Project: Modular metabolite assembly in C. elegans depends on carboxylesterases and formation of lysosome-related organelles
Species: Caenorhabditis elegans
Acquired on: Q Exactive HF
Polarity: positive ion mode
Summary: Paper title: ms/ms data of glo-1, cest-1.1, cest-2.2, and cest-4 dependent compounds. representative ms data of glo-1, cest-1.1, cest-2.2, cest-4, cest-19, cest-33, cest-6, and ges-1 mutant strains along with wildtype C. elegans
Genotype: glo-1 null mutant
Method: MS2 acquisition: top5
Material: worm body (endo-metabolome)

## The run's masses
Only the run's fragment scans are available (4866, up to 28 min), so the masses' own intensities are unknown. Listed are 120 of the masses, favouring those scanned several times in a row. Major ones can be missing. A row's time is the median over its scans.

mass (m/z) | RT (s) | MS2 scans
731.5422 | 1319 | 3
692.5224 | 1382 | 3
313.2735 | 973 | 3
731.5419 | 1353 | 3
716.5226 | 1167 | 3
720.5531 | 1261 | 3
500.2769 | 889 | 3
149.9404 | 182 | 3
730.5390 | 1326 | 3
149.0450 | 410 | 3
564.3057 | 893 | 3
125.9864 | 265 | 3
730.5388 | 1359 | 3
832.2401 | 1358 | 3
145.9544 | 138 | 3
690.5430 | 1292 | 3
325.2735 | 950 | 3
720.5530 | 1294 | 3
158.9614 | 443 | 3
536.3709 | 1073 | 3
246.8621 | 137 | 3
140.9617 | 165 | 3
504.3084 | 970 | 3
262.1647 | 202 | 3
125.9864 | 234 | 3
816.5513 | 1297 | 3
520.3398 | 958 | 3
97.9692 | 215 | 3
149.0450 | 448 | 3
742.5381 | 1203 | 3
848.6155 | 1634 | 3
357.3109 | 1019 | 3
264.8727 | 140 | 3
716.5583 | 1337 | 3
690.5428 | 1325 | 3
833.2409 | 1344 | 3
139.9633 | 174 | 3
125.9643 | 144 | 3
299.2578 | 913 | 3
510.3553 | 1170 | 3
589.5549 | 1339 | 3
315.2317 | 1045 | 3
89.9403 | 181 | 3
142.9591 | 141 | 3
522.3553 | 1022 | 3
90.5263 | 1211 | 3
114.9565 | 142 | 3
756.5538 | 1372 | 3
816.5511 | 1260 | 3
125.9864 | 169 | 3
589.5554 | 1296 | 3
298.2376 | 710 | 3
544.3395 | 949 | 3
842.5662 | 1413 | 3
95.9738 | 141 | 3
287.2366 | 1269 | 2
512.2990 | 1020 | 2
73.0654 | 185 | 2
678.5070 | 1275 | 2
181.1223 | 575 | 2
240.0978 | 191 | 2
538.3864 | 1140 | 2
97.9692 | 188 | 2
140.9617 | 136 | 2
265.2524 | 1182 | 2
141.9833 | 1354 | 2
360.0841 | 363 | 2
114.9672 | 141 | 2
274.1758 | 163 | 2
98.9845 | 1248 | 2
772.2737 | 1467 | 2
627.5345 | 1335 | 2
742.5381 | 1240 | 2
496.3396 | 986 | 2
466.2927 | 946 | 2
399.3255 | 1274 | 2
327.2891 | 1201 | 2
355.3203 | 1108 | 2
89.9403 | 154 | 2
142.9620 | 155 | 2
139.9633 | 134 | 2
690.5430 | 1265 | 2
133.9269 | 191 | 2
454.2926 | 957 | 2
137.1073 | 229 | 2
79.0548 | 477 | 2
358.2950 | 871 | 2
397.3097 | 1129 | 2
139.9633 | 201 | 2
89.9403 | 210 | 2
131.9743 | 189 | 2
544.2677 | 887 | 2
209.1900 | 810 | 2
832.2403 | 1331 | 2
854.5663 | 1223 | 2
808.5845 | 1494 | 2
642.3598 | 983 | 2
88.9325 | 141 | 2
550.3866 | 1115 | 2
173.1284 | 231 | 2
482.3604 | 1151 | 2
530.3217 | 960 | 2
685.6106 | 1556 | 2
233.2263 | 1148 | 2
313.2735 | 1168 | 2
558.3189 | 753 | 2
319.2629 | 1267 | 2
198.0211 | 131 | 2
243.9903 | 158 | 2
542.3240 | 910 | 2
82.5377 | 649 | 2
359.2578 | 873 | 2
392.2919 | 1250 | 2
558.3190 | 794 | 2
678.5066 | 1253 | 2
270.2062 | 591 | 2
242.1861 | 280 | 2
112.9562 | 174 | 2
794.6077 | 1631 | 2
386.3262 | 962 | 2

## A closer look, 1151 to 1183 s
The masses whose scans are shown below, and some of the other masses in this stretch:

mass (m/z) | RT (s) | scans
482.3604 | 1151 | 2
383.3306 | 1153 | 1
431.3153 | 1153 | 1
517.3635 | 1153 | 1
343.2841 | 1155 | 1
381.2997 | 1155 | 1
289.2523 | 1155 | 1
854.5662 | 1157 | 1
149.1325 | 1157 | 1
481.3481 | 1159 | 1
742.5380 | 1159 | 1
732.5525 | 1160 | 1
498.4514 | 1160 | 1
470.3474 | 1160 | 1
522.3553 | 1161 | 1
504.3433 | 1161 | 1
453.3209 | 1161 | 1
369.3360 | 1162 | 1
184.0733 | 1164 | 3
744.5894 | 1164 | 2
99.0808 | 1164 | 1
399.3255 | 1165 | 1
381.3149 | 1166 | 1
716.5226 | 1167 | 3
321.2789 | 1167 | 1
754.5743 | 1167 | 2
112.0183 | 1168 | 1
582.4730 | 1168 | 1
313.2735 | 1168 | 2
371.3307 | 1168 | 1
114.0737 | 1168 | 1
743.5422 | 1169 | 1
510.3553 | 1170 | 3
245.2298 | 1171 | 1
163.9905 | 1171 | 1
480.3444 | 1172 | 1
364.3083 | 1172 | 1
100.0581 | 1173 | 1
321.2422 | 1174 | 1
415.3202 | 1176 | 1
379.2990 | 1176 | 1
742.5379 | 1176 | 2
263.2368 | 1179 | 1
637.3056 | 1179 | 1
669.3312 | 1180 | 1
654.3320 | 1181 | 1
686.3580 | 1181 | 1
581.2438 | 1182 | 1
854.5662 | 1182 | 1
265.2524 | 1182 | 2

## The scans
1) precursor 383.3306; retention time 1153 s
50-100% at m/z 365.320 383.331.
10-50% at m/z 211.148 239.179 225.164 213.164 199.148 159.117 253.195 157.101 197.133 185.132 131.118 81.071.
Composition C27H43O+; not identified further. Class: Steroids and steroid derivatives.
Peak formulas, by exact mass:
- 81.071: C6H9+
- 157.101: C12H13+
- 159.117: C12H15+
- 185.132: C14H17+
- 197.133: C15H17+
- 199.148: C15H19+
- 211.148: C16H19+
- 213.164: C16H21+
- 225.164: C17H21+
- 239.179: C18H23+
- 383.331: C27H43O+ precursor
Candidates, with the chance of each:
- 8% CC(C)CCCC(C)C1CC=C2C3=C(CCC21C)C1(C)CCC(O)CC1=CC3 as [M+H]+
- 6% CC(C)CCCC(C)C1CCC2C3C(O)C=C4CC(O)CCC4(C)C3CC(O)C12C as [M+H-2H2O]+
- 86% other

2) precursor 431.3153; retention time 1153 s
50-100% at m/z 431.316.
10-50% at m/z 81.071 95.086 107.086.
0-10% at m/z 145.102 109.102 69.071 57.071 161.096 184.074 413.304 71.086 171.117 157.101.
Composition C27H43O4+; not identified further.
Peak formulas, by exact mass:
- 57.071: C4H9+
- 69.071: C5H9+
- 71.086: C5H11+
- 81.071: C6H9+
- 95.086: C7H11+
- 107.086: C8H11+
- 109.102: C8H13+
- 145.102: C11H13+
- 157.101: C12H13+
- 161.096: C11H13O+
- 171.117: C13H15+
- 431.316: C27H43O4+ precursor

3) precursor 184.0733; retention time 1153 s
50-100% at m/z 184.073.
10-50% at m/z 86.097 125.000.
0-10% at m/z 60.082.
Composition C5H15NO4P+; not identified further. May be an in-source fragment.
Peak formulas, by exact mass:
- 60.082: C3H10N+
- 86.097: C5H12N+ loss of H3PO4
- 125.000: C2H6O4P+ loss of C3H9N
- 184.073: C5H15NO4P+ precursor

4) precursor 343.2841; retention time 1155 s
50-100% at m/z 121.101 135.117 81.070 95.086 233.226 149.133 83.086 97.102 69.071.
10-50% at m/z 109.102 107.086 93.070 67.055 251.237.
[M+H]+ of MG 17:1, C20H38O4.
Peak formulas, by exact mass:
- 67.055: C5H7+
- 69.071: C5H9+
- 81.070: C6H9+
- 83.086: C6H11+
- 93.070: C7H9+
- 95.086: C7H11+
- 97.102: C7H13+
- 107.086: C8H11+
- 109.102: C8H13+
- 121.101: C9H13+
- 135.117: C10H15+
- 149.133: C11H17+
- 251.237: C17H31O+ loss of C3H8O3

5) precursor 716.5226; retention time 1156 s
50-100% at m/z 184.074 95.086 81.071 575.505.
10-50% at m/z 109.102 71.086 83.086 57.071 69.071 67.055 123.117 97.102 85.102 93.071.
Composition C39H75NO8P+; not identified further.
Peak formulas, by exact mass:
- 57.071: C4H9+
- 67.055: C5H7+
- 69.071: C5H9+
- 71.086: C5H11+
- 81.071: C6H9+
- 83.086: C6H11+
- 85.102: C6H13+
- 93.071: C7H9+
- 95.086: C7H11+
- 97.102: C7H13+
- 109.102: C8H13+
- 123.117: C9H15+
- 184.074: C5H15NO4P+
- 575.505: C37H67O4+

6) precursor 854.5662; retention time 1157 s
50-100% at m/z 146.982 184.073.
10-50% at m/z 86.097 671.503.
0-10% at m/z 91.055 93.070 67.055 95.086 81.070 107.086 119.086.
Ion C48H82NNaO8P+, likely [M+Na]+ of C48H82NO8P; structure open. This scan alone may not settle the call.
Peak formulas, by exact mass:
- 67.055: C5H7+
- 81.070: C6H9+
- 86.097: C5H12N+
- 91.055: C7H7+
- 93.070: C7H9+
- 95.086: C7H11+
- 107.086: C8H11+
- 119.086: C9H11+
- 146.982: C2H5NaO4P+

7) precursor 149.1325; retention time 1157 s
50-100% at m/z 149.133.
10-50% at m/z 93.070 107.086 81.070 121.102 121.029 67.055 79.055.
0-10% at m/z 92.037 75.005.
Composition C11H17+; not identified further. May be an in-source fragment.
Peak formulas, by exact mass:
- 67.055: C5H7+ loss of C6H10
- 79.055: C6H7+ loss of C5H10
- 81.070: C6H9+ loss of C5H8
- 93.070: C7H9+ loss of C4H8
- 107.086: C8H11+ loss of C3H6
- 121.102: C9H13+ loss of C2H4
- 149.133: C11H17+ precursor

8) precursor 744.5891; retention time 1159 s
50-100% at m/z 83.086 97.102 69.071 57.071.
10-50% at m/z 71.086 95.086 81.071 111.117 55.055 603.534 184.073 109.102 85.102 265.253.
Ion C42H83NO7P+, likely [M+H]+ of C42H82NO7P; structure open. Class: Glycerophospholipids.
Peak formulas, by exact mass:
- 55.055: C4H7+
- 57.071: C4H9+
- 69.071: C5H9+
- 71.086: C5H11+
- 81.071: C6H9+
- 83.086: C6H11+
- 85.102: C6H13+
- 95.086: C7H11+
- 97.102: C7H13+
- 109.102: C8H13+
- 111.117: C8H15+
- 184.073: C5H15NO4P+

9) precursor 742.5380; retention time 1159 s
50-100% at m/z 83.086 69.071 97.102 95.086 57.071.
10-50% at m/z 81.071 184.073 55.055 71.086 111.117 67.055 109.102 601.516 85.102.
Composition C41H77NO8P+; not identified further. Class: Glycerophospholipids.
Peak formulas, by exact mass:
- 55.055: C4H7+
- 57.071: C4H9+
- 67.055: C5H7+
- 69.071: C5H9+
- 71.086: C5H11+
- 81.071: C6H9+
- 83.086: C6H11+
- 85.102: C6H13+
- 95.086: C7H11+
- 97.102: C7H13+
- 109.102: C8H13+
- 111.117: C8H15+
- 184.073: C5H15NO4P+

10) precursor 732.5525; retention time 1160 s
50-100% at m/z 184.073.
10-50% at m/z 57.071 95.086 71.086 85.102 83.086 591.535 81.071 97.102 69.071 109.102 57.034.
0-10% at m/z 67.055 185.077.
Composition C40H79NO8P+; not identified further. Class: Glycerophospholipids.
Peak formulas, by exact mass:
- 57.034: C3H5O+
- 57.071: C4H9+
- 67.055: C5H7+
- 69.071: C5H9+
- 71.086: C5H11+
- 81.071: C6H9+
- 83.086: C6H11+
- 85.102: C6H13+
- 95.086: C7H11+
- 97.102: C7H13+
- 109.102: C8H13+
- 184.073: C5H15NO4P+

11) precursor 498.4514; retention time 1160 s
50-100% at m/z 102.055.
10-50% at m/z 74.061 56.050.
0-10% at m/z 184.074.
Composition C30H60NO4+; not identified further. Class: Carboxylic acids and derivatives.
Peak formulas, by exact mass:
- 56.050: C3H6N+
- 74.061: C3H8NO+
- 102.055: C4H8NO2+

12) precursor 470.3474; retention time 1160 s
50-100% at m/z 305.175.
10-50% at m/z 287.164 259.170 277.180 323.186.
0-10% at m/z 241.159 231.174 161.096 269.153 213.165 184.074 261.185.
Tentative composition C26H48NO6+. Much of the strong signal is not assigned to this ion.

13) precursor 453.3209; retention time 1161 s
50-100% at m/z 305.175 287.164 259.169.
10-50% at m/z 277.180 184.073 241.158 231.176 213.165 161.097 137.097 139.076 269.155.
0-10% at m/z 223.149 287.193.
Tentative composition C26H45O6+. Much of the strong signal is not assigned to this ion.

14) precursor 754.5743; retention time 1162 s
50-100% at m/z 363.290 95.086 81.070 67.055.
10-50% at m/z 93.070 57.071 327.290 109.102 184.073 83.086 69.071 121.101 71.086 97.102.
Composition C43H81NO7P+; not identified further. Class: Glycerophospholipids.
Peak formulas, by exact mass:
- 57.071: C4H9+
- 67.055: C5H7+
- 69.071: C5H9+
- 71.086: C5H11+
- 81.070: C6H9+
- 83.086: C6H11+
- 93.070: C7H9+
- 95.086: C7H11+
- 97.102: C7H13+
- 109.102: C8H13+
- 121.101: C9H13+
- 184.073: C5H15NO4P+
- 327.290: C20H39O3+
- 363.290: C23H39O3+

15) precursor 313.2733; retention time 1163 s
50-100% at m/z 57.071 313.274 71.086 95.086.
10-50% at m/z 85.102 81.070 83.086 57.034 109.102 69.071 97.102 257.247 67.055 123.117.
Composition C19H37O3+; not identified further. Class: Glycerolipids.
Peak formulas, by exact mass:
- 57.034: C3H5O+
- 57.071: C4H9+
- 67.055: C5H7+
- 69.071: C5H9+
- 71.086: C5H11+
- 81.070: C6H9+
- 83.086: C6H11+
- 85.102: C6H13+
- 95.086: C7H11+
- 97.102: C7H13+
- 109.102: C8H13+
- 123.117: C9H15+
- 313.274: C19H37O3+ precursor

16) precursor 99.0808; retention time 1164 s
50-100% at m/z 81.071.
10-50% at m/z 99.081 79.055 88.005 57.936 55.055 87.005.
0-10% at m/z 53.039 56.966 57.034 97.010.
Composition C6H11O+; not identified further.
Peak formulas, by exact mass:
- 53.039: C4H5+ loss of C2H6O
- 55.055: C4H7+ loss of C2H4O
- 57.034: C3H5O+ loss of C3H6
- 81.071: C6H9+ loss of H2O
- 99.081: C6H11O+ precursor

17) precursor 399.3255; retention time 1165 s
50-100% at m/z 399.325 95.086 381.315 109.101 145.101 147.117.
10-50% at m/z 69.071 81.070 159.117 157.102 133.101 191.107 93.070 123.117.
Low-mass fragments fit 159.117 C12H15+, 157.102 C12H13+, 133.101 C10H13+, 123.117 C9H15+, 109.101 C8H13+, 95.086 C7H11+, 93.070 C7H9+, 81.070 C6H9+, 69.071 C5H9+.

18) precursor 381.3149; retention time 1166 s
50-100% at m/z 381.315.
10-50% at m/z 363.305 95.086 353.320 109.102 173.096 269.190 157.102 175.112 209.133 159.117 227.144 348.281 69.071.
Composition C27H41O+; not identified further.
Peak formulas, by exact mass:
- 69.071: C5H9+
- 95.086: C7H11+
- 109.102: C8H13+
- 157.102: C12H13+
- 159.117: C12H15+
- 173.096: C12H13O+
- 175.112: C12H15O+
- 209.133: C16H17+
- 227.144: C16H19O+
- 269.190: C19H25O+
- 381.315: C27H41O+ precursor
Candidates for C27H44O3 [M+H-2H2O]+, with the chance of each:
- 9% CC(C)CCCC(C)C1CCC2C3CC(=O)C45OC4C(O)CCC5(C)C3CCC12C
- 7% CC(C)CCCC(C)C1CCC2C3C4OC4C45OC4C(O)CCC5(C)C3CCC12C
- 6% CC(C)CCCC(C)C1CCC2C3=CC(O)C4C(=O)C(C)(CCC4O)C3CCC21C
- 5% CC(C)CCCC(C)C1CCC2C3C(=O)C4OC45CC(O)CCC5(C)C3CCC12C
- 73% other

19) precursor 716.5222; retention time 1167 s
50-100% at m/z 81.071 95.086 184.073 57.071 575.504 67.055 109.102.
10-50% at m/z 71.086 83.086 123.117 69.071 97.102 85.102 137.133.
Composition C39H75NO8P+; not identified further. Class: Glycerophospholipids.
Peak formulas, by exact mass:
- 57.071: C4H9+
- 67.055: C5H7+
- 69.071: C5H9+
- 71.086: C5H11+
- 81.071: C6H9+
- 83.086: C6H11+
- 85.102: C6H13+
- 95.086: C7H11+
- 97.102: C7H13+
- 109.102: C8H13+
- 123.117: C9H15+
- 137.133: C10H17+
- 184.073: C5H15NO4P+

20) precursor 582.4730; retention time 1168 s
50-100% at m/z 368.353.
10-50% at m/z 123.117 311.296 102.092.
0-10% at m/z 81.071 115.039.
Composition C34H64NO6+; not identified further.
Peak formulas, by exact mass:
- 81.071: C6H9+
- 102.092: C5H12NO+
- 115.039: C5H7O3+
- 123.117: C9H15+
- 311.296: C20H39O2+
- 368.353: C23H46NO2+

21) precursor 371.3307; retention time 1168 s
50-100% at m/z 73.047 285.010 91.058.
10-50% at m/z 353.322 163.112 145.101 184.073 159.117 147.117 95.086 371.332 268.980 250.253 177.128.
Mass differences fit H2O to 353.322. Low-mass fragments fit 159.117 C12H15+, 147.117 C11H15+, 95.086 C7H11+.

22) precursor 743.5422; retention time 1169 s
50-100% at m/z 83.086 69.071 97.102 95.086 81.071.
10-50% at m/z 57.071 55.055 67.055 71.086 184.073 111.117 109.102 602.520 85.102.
Tentative formulas, best first: C43H76NaO8+, score 0.13. Low-mass fragments fit 111.117 C8H15+, 109.102 C8H13+, 97.102 C7H13+, 95.086 C7H11+, 85.102 C6H13+, 83.086 C6H11+, 81.071 C6H9+, 71.086 C5H11+, 69.071 C5H9+, 67.055 C5H7+.

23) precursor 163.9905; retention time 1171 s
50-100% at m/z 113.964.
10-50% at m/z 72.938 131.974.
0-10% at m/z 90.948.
Likely inorganic or metal-containing ion.

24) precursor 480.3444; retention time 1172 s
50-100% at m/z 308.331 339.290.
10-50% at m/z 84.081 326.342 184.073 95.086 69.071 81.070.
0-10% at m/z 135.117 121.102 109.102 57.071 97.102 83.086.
Tentative composition C24H51NO6P+.
Peak formulas, by exact mass:
- 57.071: C4H9+
- 69.071: C5H9+
- 81.070: C6H9+
- 83.086: C6H11+
- 84.081: C5H10N+
- 95.086: C7H11+
- 97.102: C7H13+
- 109.102: C8H13+
- 121.102: C9H13+
- 135.117: C10H15+
- 184.073: C5H15NO4P+
- 308.331: C21H42N+
Candidates for C24H50NO6P [M+H]+, with the chance of each:
- 14% CCCCCCCCCCCCCCCCCC(=O)OCC(C)COP(=O)(O)OCCN
- 6% 2-[2-aminoethoxy(hydroxy)phosphoryl]oxyethyl icosanoate, CCCCCCCCCCCCCCCCCCCC(=O)OCCOP(=O)(O)OCCN
- 80% other

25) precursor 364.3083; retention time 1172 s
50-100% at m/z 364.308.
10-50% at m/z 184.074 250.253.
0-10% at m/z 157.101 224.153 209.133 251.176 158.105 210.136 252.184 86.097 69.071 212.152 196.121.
Low-mass fragments fit 157.101 C12H13+, 86.097 C5H12N+, 69.071 C5H9+.

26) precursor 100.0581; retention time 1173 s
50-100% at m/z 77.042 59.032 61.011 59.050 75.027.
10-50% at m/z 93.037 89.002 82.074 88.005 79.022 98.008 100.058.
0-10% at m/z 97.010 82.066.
No annotation.

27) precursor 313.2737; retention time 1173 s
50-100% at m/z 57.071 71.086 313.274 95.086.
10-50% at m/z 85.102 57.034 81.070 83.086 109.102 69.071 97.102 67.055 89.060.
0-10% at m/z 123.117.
[M+H-H2O]+ of MG 16:0, C19H38O4.
Peak formulas, by exact mass:
- 57.034: C3H5O+
- 57.071: C4H9+
- 67.055: C5H7+
- 69.071: C5H9+
- 71.086: C5H11+
- 81.070: C6H9+
- 83.086: C6H11+
- 85.102: C6H13+
- 95.086: C7H11+
- 97.102: C7H13+
- 109.102: C8H13+
- 123.117: C9H15+
- 313.274: C19H37O3+ precursor

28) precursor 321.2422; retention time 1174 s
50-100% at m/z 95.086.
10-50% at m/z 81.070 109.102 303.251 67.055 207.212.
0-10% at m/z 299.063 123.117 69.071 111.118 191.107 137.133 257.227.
Composition C20H33O3+; not identified further.
Peak formulas, by exact mass:
- 67.055: C5H7+
- 69.071: C5H9+
- 81.070: C6H9+
- 95.086: C7H11+
- 109.102: C8H13+
- 111.118: C8H15+
- 123.117: C9H15+
- 137.133: C10H17+
- 191.107: C12H15O2+
- 207.212: C15H27+
- 257.227: C19H29+ loss of CH2O2 + H2O

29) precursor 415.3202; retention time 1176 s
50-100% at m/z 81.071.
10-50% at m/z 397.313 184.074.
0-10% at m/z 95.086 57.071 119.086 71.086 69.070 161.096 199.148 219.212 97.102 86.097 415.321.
Composition C27H43O3+; not identified further.
Peak formulas, by exact mass:
- 57.071: C4H9+
- 69.070: C5H9+
- 71.086: C5H11+
- 81.071: C6H9+
- 95.086: C7H11+
- 97.102: C7H13+
- 119.086: C9H11+
- 161.096: C11H13O+
- 199.148: C15H19+
- 219.212: C16H27+
- 415.321: C27H43O3+ precursor

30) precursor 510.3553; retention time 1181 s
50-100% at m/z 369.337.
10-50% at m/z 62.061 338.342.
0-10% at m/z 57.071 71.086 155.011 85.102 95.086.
lysophosphatidylethanolamine; LPE 20:0; C25H52NO7P; [M+H]+.
Peak formulas, by exact mass:
- 57.071: C4H9+
- 62.061: C2H8NO+
- 71.086: C5H11+
- 85.102: C6H13+
- 95.086: C7H11+
- 155.011: C3H8O5P+

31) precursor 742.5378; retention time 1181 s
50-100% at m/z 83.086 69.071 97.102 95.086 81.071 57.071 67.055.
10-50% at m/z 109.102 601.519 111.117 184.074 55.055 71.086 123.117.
Composition C41H77NO8P+; not identified further. Class: Glycerophospholipids.
Peak formulas, by exact mass:
- 55.055: C4H7+
- 57.071: C4H9+
- 67.055: C5H7+
- 69.071: C5H9+
- 71.086: C5H11+
- 81.071: C6H9+
- 83.086: C6H11+
- 95.086: C7H11+
- 97.102: C7H13+
- 109.102: C8H13+
- 111.117: C8H15+
- 123.117: C9H15+
- 184.074: C5H15NO4P+

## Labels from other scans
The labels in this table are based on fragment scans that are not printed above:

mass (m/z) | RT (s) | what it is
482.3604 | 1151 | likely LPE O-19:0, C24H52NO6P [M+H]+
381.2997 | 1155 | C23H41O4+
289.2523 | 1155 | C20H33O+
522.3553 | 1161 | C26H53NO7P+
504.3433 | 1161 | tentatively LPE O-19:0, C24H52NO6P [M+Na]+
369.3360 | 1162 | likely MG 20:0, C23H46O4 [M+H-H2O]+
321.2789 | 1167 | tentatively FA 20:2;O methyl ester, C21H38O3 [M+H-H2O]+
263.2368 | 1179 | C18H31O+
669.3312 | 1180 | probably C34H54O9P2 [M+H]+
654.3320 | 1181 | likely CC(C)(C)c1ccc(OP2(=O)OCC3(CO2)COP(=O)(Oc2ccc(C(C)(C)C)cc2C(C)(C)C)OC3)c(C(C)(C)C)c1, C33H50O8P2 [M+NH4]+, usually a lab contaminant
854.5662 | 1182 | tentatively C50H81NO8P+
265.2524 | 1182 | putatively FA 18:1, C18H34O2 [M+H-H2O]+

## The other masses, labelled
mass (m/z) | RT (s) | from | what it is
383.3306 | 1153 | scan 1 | C27H43O+
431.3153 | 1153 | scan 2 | C27H43O4+
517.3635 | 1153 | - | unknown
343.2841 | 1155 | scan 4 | MG 17:1, C20H38O4 [M+H]+
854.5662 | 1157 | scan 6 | probably C48H82NO8P [M+Na]+
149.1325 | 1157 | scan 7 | C11H17+
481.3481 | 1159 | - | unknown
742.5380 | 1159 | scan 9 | C41H77NO8P+
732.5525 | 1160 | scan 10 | C40H79NO8P+
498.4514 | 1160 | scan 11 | C30H60NO4+
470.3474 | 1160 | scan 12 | tentatively C26H48NO6+ (the spectrum may be mixed)
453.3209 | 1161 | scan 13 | tentatively C26H45O6+ (the spectrum may be mixed)
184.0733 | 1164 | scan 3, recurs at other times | C5H15NO4P+ (perhaps background, or a peak's tail)
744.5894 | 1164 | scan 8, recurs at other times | probably C42H82NO7P [M+H]+ (perhaps background, or a peak's tail)
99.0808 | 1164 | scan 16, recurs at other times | C6H11O+ (perhaps background, or a peak's tail)
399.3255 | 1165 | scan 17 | unknown
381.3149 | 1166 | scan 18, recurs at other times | C27H41O+ (perhaps background, or a peak's tail)
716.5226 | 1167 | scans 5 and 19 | C39H75NO8P+
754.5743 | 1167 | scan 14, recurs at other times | C43H81NO7P+ (perhaps background, or a peak's tail)
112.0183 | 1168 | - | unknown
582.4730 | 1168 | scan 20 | C34H64NO6+
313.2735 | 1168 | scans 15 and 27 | MG 16:0, C19H38O4 [M+H-H2O]+
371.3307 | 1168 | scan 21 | unknown
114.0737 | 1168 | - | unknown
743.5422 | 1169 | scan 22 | unknown
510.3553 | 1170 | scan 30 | LPE 20:0, C25H52NO7P [M+H]+
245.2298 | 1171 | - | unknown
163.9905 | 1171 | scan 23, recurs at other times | probably an inorganic or metal-containing ion (perhaps background, or a peak's tail)
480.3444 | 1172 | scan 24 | tentatively C24H51NO6P+
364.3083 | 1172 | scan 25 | unknown
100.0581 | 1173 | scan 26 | unknown
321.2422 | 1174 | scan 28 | C20H33O3+
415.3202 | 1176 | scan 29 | C27H43O3+
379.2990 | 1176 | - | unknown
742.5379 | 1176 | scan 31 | C41H77NO8P+
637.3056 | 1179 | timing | probably [M+H]+ of the molecule that gives 654.3320 (C33H50O8P2), usually a lab contaminant
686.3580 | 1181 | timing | probably [M+NH4]+ of the molecule that gives 669.3312 (C34H54O9P2)
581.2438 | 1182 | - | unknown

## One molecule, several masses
- At 1180 s, 2 masses probably come from one molecule, C34H54O9P2: 669.3312 [M+H]+ and 686.3580 [M+NH4]+.
- At 1181 s, 2 masses probably come from one molecule, likely CC(C)(C)c1ccc(OP2(=O)OCC3(CO2)COP(=O)(Oc2ccc(C(C)(C)C)cc2C(C)(C)C)OC3)c(C(C)(C)C)c1 (C33H50O8P2), usually a lab contaminant: 654.3320 [M+NH4]+ and 637.3056 [M+H]+.